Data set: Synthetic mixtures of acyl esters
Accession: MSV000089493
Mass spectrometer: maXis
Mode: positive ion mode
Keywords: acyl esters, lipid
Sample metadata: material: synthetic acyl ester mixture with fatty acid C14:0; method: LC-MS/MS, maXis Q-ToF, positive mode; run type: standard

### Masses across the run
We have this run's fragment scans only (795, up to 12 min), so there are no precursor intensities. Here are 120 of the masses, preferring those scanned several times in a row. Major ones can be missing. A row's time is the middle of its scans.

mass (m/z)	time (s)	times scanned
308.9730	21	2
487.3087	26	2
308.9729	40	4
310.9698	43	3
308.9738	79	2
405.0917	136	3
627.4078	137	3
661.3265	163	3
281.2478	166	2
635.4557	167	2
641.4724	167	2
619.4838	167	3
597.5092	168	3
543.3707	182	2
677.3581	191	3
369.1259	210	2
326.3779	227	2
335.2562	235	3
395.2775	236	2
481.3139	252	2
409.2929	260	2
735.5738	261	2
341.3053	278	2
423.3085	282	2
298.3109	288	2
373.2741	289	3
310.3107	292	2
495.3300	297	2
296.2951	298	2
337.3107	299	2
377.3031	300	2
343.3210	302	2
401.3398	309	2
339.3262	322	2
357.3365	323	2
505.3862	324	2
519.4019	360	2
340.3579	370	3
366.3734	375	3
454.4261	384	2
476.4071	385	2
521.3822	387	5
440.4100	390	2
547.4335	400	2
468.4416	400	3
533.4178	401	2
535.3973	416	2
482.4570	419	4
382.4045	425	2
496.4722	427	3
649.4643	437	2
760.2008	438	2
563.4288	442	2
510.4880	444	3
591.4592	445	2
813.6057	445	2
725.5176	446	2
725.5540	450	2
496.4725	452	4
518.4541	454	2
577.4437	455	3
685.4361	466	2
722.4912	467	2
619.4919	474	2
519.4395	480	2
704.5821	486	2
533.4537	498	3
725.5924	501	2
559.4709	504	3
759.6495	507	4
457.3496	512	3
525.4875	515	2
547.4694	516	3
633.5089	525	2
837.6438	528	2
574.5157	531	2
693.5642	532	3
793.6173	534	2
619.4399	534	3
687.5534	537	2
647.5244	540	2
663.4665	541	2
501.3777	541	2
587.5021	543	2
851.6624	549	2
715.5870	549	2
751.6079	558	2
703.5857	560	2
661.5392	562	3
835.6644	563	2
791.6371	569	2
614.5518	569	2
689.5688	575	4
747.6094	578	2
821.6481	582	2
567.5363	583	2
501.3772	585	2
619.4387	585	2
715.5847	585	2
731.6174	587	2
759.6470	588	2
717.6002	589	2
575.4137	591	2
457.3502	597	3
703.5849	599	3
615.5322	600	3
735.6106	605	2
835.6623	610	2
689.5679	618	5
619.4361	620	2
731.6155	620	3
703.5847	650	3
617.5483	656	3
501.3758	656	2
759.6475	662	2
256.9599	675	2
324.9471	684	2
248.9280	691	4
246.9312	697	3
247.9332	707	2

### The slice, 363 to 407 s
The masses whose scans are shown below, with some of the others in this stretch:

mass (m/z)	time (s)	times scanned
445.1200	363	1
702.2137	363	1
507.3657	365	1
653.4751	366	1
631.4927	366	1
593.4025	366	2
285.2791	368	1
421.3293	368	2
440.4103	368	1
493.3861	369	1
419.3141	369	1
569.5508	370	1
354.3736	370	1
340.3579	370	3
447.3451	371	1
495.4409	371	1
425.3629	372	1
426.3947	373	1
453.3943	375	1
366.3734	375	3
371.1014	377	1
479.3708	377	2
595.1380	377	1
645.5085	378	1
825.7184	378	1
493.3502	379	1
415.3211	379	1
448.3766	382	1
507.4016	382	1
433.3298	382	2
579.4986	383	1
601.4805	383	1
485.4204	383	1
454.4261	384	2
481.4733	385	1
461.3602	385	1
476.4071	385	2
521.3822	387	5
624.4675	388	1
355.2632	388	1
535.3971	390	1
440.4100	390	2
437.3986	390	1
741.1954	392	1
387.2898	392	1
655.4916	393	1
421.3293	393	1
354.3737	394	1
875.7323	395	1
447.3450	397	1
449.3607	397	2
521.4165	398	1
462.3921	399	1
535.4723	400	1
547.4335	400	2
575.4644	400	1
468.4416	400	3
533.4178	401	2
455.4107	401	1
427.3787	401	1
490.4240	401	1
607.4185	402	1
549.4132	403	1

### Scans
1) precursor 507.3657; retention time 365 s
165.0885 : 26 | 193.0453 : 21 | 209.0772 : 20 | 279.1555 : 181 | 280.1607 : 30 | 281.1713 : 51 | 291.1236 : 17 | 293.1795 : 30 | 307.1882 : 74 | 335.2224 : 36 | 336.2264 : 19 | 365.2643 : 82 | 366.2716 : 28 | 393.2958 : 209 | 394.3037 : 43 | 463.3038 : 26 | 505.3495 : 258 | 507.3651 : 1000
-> The ion is C28H52NaO6+. A better scan would help confirm this.

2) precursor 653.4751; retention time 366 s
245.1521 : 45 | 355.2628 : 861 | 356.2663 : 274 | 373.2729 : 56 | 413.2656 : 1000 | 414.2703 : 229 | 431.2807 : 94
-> [M+Na]+ of C39H66O6; a weak lead is CCCCC=CCCCCCCCCC(=O)OC1CCC2(C)C(C1)CC(O)C1C2CC(O)C2(C)C(C(C)CCC(=O)O)CCC12 or something close to it. (p = 0.67). Class: Steroids and steroid derivatives. This ion alone may not settle the call.
Fragment ions:
  355.2628: C24H35O2+
  373.2729: C24H37O3+
  413.2656: C24H38NaO4+

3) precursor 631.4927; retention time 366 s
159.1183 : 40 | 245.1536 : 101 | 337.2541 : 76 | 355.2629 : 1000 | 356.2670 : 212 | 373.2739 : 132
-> Comes out with scan 2, and the two masses fit one molecule, C39H66O6, as [M+Na]+ there and [M+H]+ here. That would make the ion C39H67O6+.
Fragment ions:
  245.1536: C16H21O2+
  355.2629: C24H35O2+
  373.2739: C24H37O3+

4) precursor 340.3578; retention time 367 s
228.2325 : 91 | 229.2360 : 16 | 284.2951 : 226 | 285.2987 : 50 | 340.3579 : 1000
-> Likely formula C22H45NO ([M+H]+, ion C22H46NO+). (p = 0.96).
Fragment ions:
  228.2325: C14H30NO+
  284.2951: C18H38NO+ (C4H8 lost)
  340.3579: precursor

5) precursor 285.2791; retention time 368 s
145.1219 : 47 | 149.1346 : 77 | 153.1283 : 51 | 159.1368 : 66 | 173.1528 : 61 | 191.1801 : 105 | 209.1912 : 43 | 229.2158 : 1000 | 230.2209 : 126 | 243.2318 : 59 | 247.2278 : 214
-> Likely formula C18H36O2 ([M+H]+, ion C18H37O2+). (p = 0.92). Class: Fatty Acyls.
Fragment ions:
  145.1219: C8H17O2+
  173.1528: C10H21O2+
  229.2158: C14H29O2+ (C4H8 lost)
  243.2318: C15H31O2+ (C3H6 lost)
Possible structures for C18H36O2 [M+H]+ (probability):
  2-methylpropyl tetradecanoate, CCCCCCCCCCCCCC(=O)OCC(C)C: 29%
  Butyl myristate, CCCCCCCCCCCCCC(=O)OCCCC: 14%
  nonyl nonanoate, CCCCCCCCCOC(=O)CCCCCCCC: 3%
  none of these: 54%

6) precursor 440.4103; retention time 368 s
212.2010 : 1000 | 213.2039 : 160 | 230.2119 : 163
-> The ion is C27H54NO3+. (p = 0.94).
Fragment ions:
  212.2010: C13H26NO+
  230.2119: C13H28NO2+

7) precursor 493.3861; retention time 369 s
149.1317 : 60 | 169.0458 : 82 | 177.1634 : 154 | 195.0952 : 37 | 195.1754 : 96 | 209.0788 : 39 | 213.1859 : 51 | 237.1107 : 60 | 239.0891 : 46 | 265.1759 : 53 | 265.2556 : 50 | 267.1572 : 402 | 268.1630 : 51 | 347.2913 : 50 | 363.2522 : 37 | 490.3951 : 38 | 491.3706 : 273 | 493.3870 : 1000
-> Ion formula probably C28H54NaO5+. This ion alone may not settle the call.

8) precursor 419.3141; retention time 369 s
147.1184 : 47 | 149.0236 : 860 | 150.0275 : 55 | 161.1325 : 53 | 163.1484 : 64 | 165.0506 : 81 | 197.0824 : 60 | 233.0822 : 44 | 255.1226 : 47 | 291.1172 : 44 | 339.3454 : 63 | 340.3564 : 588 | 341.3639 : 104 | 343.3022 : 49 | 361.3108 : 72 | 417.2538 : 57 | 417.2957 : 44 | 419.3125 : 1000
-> Ion formula probably C24H44NaO4+. A better scan would help confirm this.

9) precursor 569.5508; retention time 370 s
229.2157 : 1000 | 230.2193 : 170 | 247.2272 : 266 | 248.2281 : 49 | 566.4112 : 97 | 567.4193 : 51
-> Elutes with scan 5, and the two masses fit one molecule, C18H36O2, as [M+H]+ there and [2M+H]+ here. The ion is then C36H73O4+.
Fragment ions:
  229.2157: C14H29O2+
  247.2272: C14H31O3+

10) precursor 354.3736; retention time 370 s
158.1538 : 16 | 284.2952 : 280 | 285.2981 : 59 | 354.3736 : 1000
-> Likely formula C23H47NO ([M+H]+, ion C23H48NO+). (p = 1.00).
Fragment ions:
  158.1538: C9H20NO+
  284.2952: C18H38NO+ (C5H10 lost)
  354.3736: precursor

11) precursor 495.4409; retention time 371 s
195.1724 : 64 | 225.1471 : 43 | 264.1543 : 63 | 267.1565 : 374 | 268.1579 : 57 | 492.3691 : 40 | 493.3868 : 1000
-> Ion formula probably C31H59O4+. A better scan would help confirm this.

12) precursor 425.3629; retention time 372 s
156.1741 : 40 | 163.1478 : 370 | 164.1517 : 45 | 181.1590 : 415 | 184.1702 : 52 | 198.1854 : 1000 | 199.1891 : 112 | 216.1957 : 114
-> Likely formula C26H48O4 ([M+H]+, ion C26H49O4+). Much of the strong signal is not assigned to this ion.

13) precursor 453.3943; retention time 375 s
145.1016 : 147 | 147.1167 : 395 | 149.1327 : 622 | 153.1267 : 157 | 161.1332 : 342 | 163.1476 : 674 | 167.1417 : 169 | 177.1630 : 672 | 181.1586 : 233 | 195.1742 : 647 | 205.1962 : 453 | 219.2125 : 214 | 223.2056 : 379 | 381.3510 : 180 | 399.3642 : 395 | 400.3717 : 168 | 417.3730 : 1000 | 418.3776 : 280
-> Likely formula C28H52O4 ([M+H]+, ion C28H53O4+). (p = 0.97). Class: Fatty Acyls.
Fragment ions:
  145.1016: C11H13+
  147.1167: C11H15+
  149.1327: C11H17+
  153.1267: C10H17O+
  161.1332: C12H17+
  163.1476: C12H19+
  177.1630: C13H21+
  181.1586: C12H21O+
  195.1742: C13H23O+
  223.2056: C15H27O+
  381.3510: C28H45+
  417.3730: C28H49O2+ (2 H2O lost)
Possible structures for C28H52O4 [M+H]+ (probability):
  C=CCCCCCCCCCC(=O)OC(CCCCCCCCCCCCC)CC(=O)O (in silico): 6%
  C=CCCCCCCCCCC(=O)OC(CCCCCCCCCCCCCC)C(=O)O (in silico): 4%
  none of these: 90%

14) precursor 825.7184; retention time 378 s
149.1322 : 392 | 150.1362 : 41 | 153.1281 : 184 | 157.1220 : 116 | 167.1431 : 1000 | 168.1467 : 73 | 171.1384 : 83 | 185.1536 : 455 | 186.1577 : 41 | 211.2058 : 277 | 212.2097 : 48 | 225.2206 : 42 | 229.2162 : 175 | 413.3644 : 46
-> Ion formula probably C50H97O8+. (p = 0.52).
Fragment ions:
  149.1322: C11H17+
  153.1281: C10H17O+
  157.1220: C9H17O2+
  167.1431: C11H19O+
  171.1384: C10H19O2+
  185.1536: C11H21O2+
  211.2058: C14H27O+
  225.2206: C15H29O+
  229.2162: C14H29O2+

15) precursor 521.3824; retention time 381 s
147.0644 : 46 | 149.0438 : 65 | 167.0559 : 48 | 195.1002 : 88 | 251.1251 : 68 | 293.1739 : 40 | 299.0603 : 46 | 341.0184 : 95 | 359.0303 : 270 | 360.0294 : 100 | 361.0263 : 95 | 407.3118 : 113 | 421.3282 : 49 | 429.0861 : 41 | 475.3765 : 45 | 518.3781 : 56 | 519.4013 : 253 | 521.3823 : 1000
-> Mass differences fit CH2O2 to 475.3765. Fragments with one fitting formula: 167.0559 C6H7N4O2+.

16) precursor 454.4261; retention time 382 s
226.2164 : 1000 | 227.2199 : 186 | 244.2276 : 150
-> The ion is C28H56NO3+. (p = 1.00). Class: Fatty Acyls.
Fragment ions:
  226.2164: C14H28NO+
  244.2276: C14H30NO2+

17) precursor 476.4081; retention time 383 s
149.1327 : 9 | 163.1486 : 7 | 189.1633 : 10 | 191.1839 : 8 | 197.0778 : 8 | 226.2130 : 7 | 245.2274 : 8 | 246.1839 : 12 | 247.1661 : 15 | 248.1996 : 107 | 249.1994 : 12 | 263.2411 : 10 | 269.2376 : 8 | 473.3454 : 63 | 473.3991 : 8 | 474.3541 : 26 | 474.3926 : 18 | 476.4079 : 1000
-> The ion is C28H55NNaO3+. This ion alone may not settle the call.

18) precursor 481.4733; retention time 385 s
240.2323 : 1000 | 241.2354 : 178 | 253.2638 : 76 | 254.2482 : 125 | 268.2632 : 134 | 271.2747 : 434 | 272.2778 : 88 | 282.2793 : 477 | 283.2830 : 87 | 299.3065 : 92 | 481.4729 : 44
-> Likely formula C30H60N2O2 ([M+H]+, ion C30H61N2O2+). (p = 0.96). Class: Fatty Acyls.
Fragment ions:
  240.2323: C15H30NO+
  253.2638: C16H33N2+
  254.2482: C16H32NO+
  268.2632: C17H34NO+
  271.2747: C16H35N2O+
  282.2793: C18H36NO+
  299.3065: C18H39N2O+
  481.4729: precursor

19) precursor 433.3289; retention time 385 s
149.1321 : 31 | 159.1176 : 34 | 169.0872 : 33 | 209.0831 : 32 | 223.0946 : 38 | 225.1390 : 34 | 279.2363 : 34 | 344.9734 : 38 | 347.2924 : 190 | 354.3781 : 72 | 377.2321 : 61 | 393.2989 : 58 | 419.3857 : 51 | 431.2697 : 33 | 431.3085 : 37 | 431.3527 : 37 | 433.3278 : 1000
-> The ion is C25H46NaO4+. This ion alone may not settle the call.

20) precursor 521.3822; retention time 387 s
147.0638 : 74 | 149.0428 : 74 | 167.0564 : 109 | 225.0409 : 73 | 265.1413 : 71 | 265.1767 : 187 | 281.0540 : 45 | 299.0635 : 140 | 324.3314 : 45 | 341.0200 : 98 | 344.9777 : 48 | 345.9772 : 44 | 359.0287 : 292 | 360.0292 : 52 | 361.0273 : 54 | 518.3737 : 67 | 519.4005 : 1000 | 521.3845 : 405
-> Ion formula probably C29H54NaO6+. A better scan would help confirm this. Much of the strong signal is not assigned to this ion.

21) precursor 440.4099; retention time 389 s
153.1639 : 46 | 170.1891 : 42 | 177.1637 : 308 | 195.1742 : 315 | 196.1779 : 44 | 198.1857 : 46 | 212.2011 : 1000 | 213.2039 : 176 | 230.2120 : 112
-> The ion is C27H54NO3+. (p = 0.94).
Fragment ions:
  153.1639: C11H21+
  177.1637: C13H21+
  195.1742: C13H23O+
  198.1857: C12H24NO+
  212.2011: C13H26NO+
  230.2120: C13H28NO2+

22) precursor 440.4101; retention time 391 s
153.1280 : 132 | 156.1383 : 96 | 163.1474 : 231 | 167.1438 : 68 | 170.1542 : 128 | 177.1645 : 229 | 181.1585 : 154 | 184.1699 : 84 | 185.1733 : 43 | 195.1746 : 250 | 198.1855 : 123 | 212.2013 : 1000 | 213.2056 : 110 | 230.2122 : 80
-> The ion is C27H54NO3+. (p = 0.94).
Fragment ions:
  153.1280: C10H17O+
  156.1383: C9H18NO+
  163.1474: C12H19+
  167.1438: C11H19O+
  170.1542: C10H20NO+
  177.1645: C13H21+
  181.1585: C12H21O+
  184.1699: C11H22NO+
  195.1746: C13H23O+
  198.1855: C12H24NO+
  212.2013: C13H26NO+
  230.2122: C13H28NO2+

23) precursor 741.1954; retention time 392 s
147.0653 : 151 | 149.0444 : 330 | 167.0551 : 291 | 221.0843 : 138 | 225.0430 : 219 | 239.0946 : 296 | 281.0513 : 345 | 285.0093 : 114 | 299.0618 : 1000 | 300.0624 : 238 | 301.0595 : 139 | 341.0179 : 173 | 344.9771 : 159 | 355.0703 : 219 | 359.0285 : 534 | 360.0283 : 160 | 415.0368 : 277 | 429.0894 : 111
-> Fragments with one fitting formula: 149.0444 C5H9O5+, 147.0653 C6H11O4+.

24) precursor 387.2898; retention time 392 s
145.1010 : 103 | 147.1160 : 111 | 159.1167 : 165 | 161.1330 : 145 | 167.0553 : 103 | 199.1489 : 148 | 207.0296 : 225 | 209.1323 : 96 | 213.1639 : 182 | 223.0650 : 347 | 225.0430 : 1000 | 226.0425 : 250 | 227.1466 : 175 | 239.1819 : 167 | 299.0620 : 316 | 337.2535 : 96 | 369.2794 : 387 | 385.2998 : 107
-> The ion is C25H39O3+. Much of the strong signal is not assigned to this ion.

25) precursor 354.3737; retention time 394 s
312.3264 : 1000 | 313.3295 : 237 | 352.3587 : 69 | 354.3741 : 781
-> Likely formula C23H47NO ([M+H]+, ion C23H48NO+). (p = 0.95).
Fragment ions:
  312.3264: C20H42NO+ (C3H6 lost)
  354.3741: precursor
Possible structures for C23H47NO [M+H]+ (probability):
  N,N-dimethylhenicosanamide, CCCCCCCCCCCCCCCCCCCCC(=O)N(C)C: 12%
  N-propan-2-ylicosanamide, CCCCCCCCCCCCCCCCCCCC(=O)NC(C)C: 4%
  none of these: 84%

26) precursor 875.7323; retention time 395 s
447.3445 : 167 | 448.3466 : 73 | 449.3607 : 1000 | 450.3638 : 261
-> Ion formula probably C52H100NaO8+. This ion alone may not settle the call. (p = 0.54).
Fragment ions:
  447.3445: C26H48NaO4+
  449.3607: C26H50NaO4+

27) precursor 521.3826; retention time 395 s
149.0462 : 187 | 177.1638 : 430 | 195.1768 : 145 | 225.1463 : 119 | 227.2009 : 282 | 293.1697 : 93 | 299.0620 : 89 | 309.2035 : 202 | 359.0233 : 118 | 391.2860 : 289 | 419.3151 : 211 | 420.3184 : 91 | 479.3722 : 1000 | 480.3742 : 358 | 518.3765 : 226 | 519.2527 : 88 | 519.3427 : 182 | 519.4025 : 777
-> Ion formula probably C29H54NaO6+. A better scan would help confirm this.

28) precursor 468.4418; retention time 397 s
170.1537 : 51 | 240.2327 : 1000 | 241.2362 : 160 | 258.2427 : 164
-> Likely formula C29H57NO3 ([M+H]+, ion C29H58NO3+). (p = 0.94).
Fragment ions:
  170.1537: C10H20NO+
  240.2327: C15H30NO+
  258.2427: C15H32NO2+

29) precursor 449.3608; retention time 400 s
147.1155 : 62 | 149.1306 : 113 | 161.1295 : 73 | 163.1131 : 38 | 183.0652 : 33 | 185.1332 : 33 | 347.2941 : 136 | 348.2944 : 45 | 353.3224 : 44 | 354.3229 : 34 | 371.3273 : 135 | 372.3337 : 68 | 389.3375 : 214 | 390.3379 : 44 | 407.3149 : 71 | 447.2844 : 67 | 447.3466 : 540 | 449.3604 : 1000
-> The ion is C26H50NaO4+. This ion alone may not settle the call.

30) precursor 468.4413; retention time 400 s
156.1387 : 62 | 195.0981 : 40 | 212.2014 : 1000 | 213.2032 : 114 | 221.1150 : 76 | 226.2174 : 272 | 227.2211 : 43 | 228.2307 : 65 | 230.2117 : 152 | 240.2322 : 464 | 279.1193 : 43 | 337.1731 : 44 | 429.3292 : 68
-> Likely formula C29H57NO3 ([M+H]+, ion C29H58NO3+). (p = 0.93). Class: Fatty Acyls.
Fragment ions:
  156.1387: C9H18NO+
  212.2014: C13H26NO+
  226.2174: C14H28NO+
  230.2117: C13H28NO2+
  240.2322: C15H30NO+
Possible structures for C29H57NO3 [M+H]+ (probability):
  CCCCCCCCCCCCCCCC(=O)NCCCCCCCCCCCCC(=O)O (in silico): 7%
  CCCCCCCCCCCCCCCC(=O)OC(CCCCCCCCCC)CC(N)=O (in silico): 3%
  none of these: 90%

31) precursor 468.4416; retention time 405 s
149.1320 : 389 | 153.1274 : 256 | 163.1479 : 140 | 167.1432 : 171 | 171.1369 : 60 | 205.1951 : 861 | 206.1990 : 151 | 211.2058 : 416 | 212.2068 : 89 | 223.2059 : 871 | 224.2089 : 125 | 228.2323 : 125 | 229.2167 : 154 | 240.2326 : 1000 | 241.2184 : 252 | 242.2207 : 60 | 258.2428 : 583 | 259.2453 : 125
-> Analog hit: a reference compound | CCCCCCCCCCCCCC(=O)OCCCCCCCCCCCCCCC(=O)O | [M+H]+ | delta -0.9840 | +HN -O. Ion C29H58NO3+, neutral C29H57NO3. Treat the relationship as a lead only.
Fragment ions:
  149.1320: C11H17+
  153.1274: C10H17O+
  163.1479: C12H19+
  167.1432: C11H19O+
  171.1369: C10H19O2+
  205.1951: C15H25+
  211.2058: C14H27O+
  223.2059: C15H27O+
  228.2323: C14H30NO+
  229.2167: C14H29O2+
  240.2326: C15H30NO+

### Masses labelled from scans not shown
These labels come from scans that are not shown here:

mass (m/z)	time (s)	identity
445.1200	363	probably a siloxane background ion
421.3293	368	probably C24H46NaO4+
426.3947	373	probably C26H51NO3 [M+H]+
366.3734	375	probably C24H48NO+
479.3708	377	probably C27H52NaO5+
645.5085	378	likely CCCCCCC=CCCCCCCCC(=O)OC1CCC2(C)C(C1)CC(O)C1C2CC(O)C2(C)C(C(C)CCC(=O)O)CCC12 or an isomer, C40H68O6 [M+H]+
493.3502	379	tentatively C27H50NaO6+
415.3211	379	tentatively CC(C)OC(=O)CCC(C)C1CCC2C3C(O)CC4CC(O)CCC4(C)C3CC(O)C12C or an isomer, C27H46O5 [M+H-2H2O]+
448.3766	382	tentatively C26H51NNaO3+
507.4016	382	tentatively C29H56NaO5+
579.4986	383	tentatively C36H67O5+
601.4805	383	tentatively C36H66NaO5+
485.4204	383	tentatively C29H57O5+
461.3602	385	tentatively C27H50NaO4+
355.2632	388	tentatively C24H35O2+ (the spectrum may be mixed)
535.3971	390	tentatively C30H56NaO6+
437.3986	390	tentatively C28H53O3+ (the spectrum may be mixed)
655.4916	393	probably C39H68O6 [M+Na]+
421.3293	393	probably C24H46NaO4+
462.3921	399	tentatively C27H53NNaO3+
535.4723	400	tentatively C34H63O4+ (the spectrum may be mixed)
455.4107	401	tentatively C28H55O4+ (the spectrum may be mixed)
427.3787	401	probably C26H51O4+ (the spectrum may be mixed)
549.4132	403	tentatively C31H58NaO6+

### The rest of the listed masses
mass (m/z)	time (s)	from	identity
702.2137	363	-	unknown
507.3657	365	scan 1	probably C28H52NaO6+
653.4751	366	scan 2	tentatively CCCCC=CCCCCCCCCC(=O)OC1CCC2(C)C(C1)CC(O)C1C2CC(O)C2(C)C(C(C)CCC(=O)O)CCC12 or an isomer, C39H66O6 [M+Na]+
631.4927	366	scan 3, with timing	probably [M+H]+ of the molecule that gives 653.4751 (C39H66O6)
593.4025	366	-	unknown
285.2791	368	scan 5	probably C18H36O2 [M+H]+
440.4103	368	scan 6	C27H54NO3+
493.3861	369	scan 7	tentatively C28H54NaO5+
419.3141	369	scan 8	tentatively C24H44NaO4+
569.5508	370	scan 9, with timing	probably [2M+H]+ of the molecule that gives 285.2791 (C18H36O2)
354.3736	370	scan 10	probably C23H47NO [M+H]+
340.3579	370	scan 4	probably C22H45NO [M+H]+
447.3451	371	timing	probably [M+Na]+ of the molecule that gives 425.3629 (C26H48O4)
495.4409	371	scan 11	tentatively C31H59O4+
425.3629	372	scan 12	probably C26H48O4 [M+H]+ (the spectrum may be mixed)
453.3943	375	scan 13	probably C28H52O4 [M+H]+
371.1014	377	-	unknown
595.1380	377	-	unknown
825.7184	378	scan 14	tentatively C50H97O8+
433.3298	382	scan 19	probably C25H46NaO4+
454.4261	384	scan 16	C28H56NO3+
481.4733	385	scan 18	probably C30H60N2O2 [M+H]+
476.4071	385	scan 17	probably C28H55NNaO3+
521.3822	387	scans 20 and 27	tentatively C29H54NaO6+ (the spectrum may be mixed)
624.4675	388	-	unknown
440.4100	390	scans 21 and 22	C27H54NO3+
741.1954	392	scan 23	unknown
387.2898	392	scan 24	probably C25H39O3+ (the spectrum may be mixed)
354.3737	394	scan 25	probably C23H47NO [M+H]+
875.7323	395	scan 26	tentatively C52H100NaO8+
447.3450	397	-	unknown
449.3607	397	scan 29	probably C26H50NaO4+
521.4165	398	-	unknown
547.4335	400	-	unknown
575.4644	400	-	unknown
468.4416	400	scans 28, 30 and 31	probably C29H57NO3 [M+H]+
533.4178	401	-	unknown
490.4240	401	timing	probably [M+Na]+ of the molecule that gives 468.4416 (C29H57NO3)
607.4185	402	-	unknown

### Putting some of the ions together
- At 366 s, 2 masses probably come from one molecule, tentatively CCCCC=CCCCCCCCCC(=O)OC1CCC2(C)C(C1)CC(O)C1C2CC(O)C2(C)C(C(C)CCC(=O)O)CCC12 or an isomer (C39H66O6): 653.4751 [M+Na]+ and 631.4927 [M+H]+.
- At 368 s, 2 masses probably come from one molecule, C18H36O2: 285.2791 [M+H]+ and 569.5508 [2M+H]+.
- At 372 s, 2 masses probably come from one molecule, C26H48O4: 425.3629 [M+H]+ and 447.3451 [M+Na]+.
- At 400 s, 2 masses probably come from one molecule, C29H57NO3: 468.4416 [M+H]+ and 490.4240 [M+Na]+.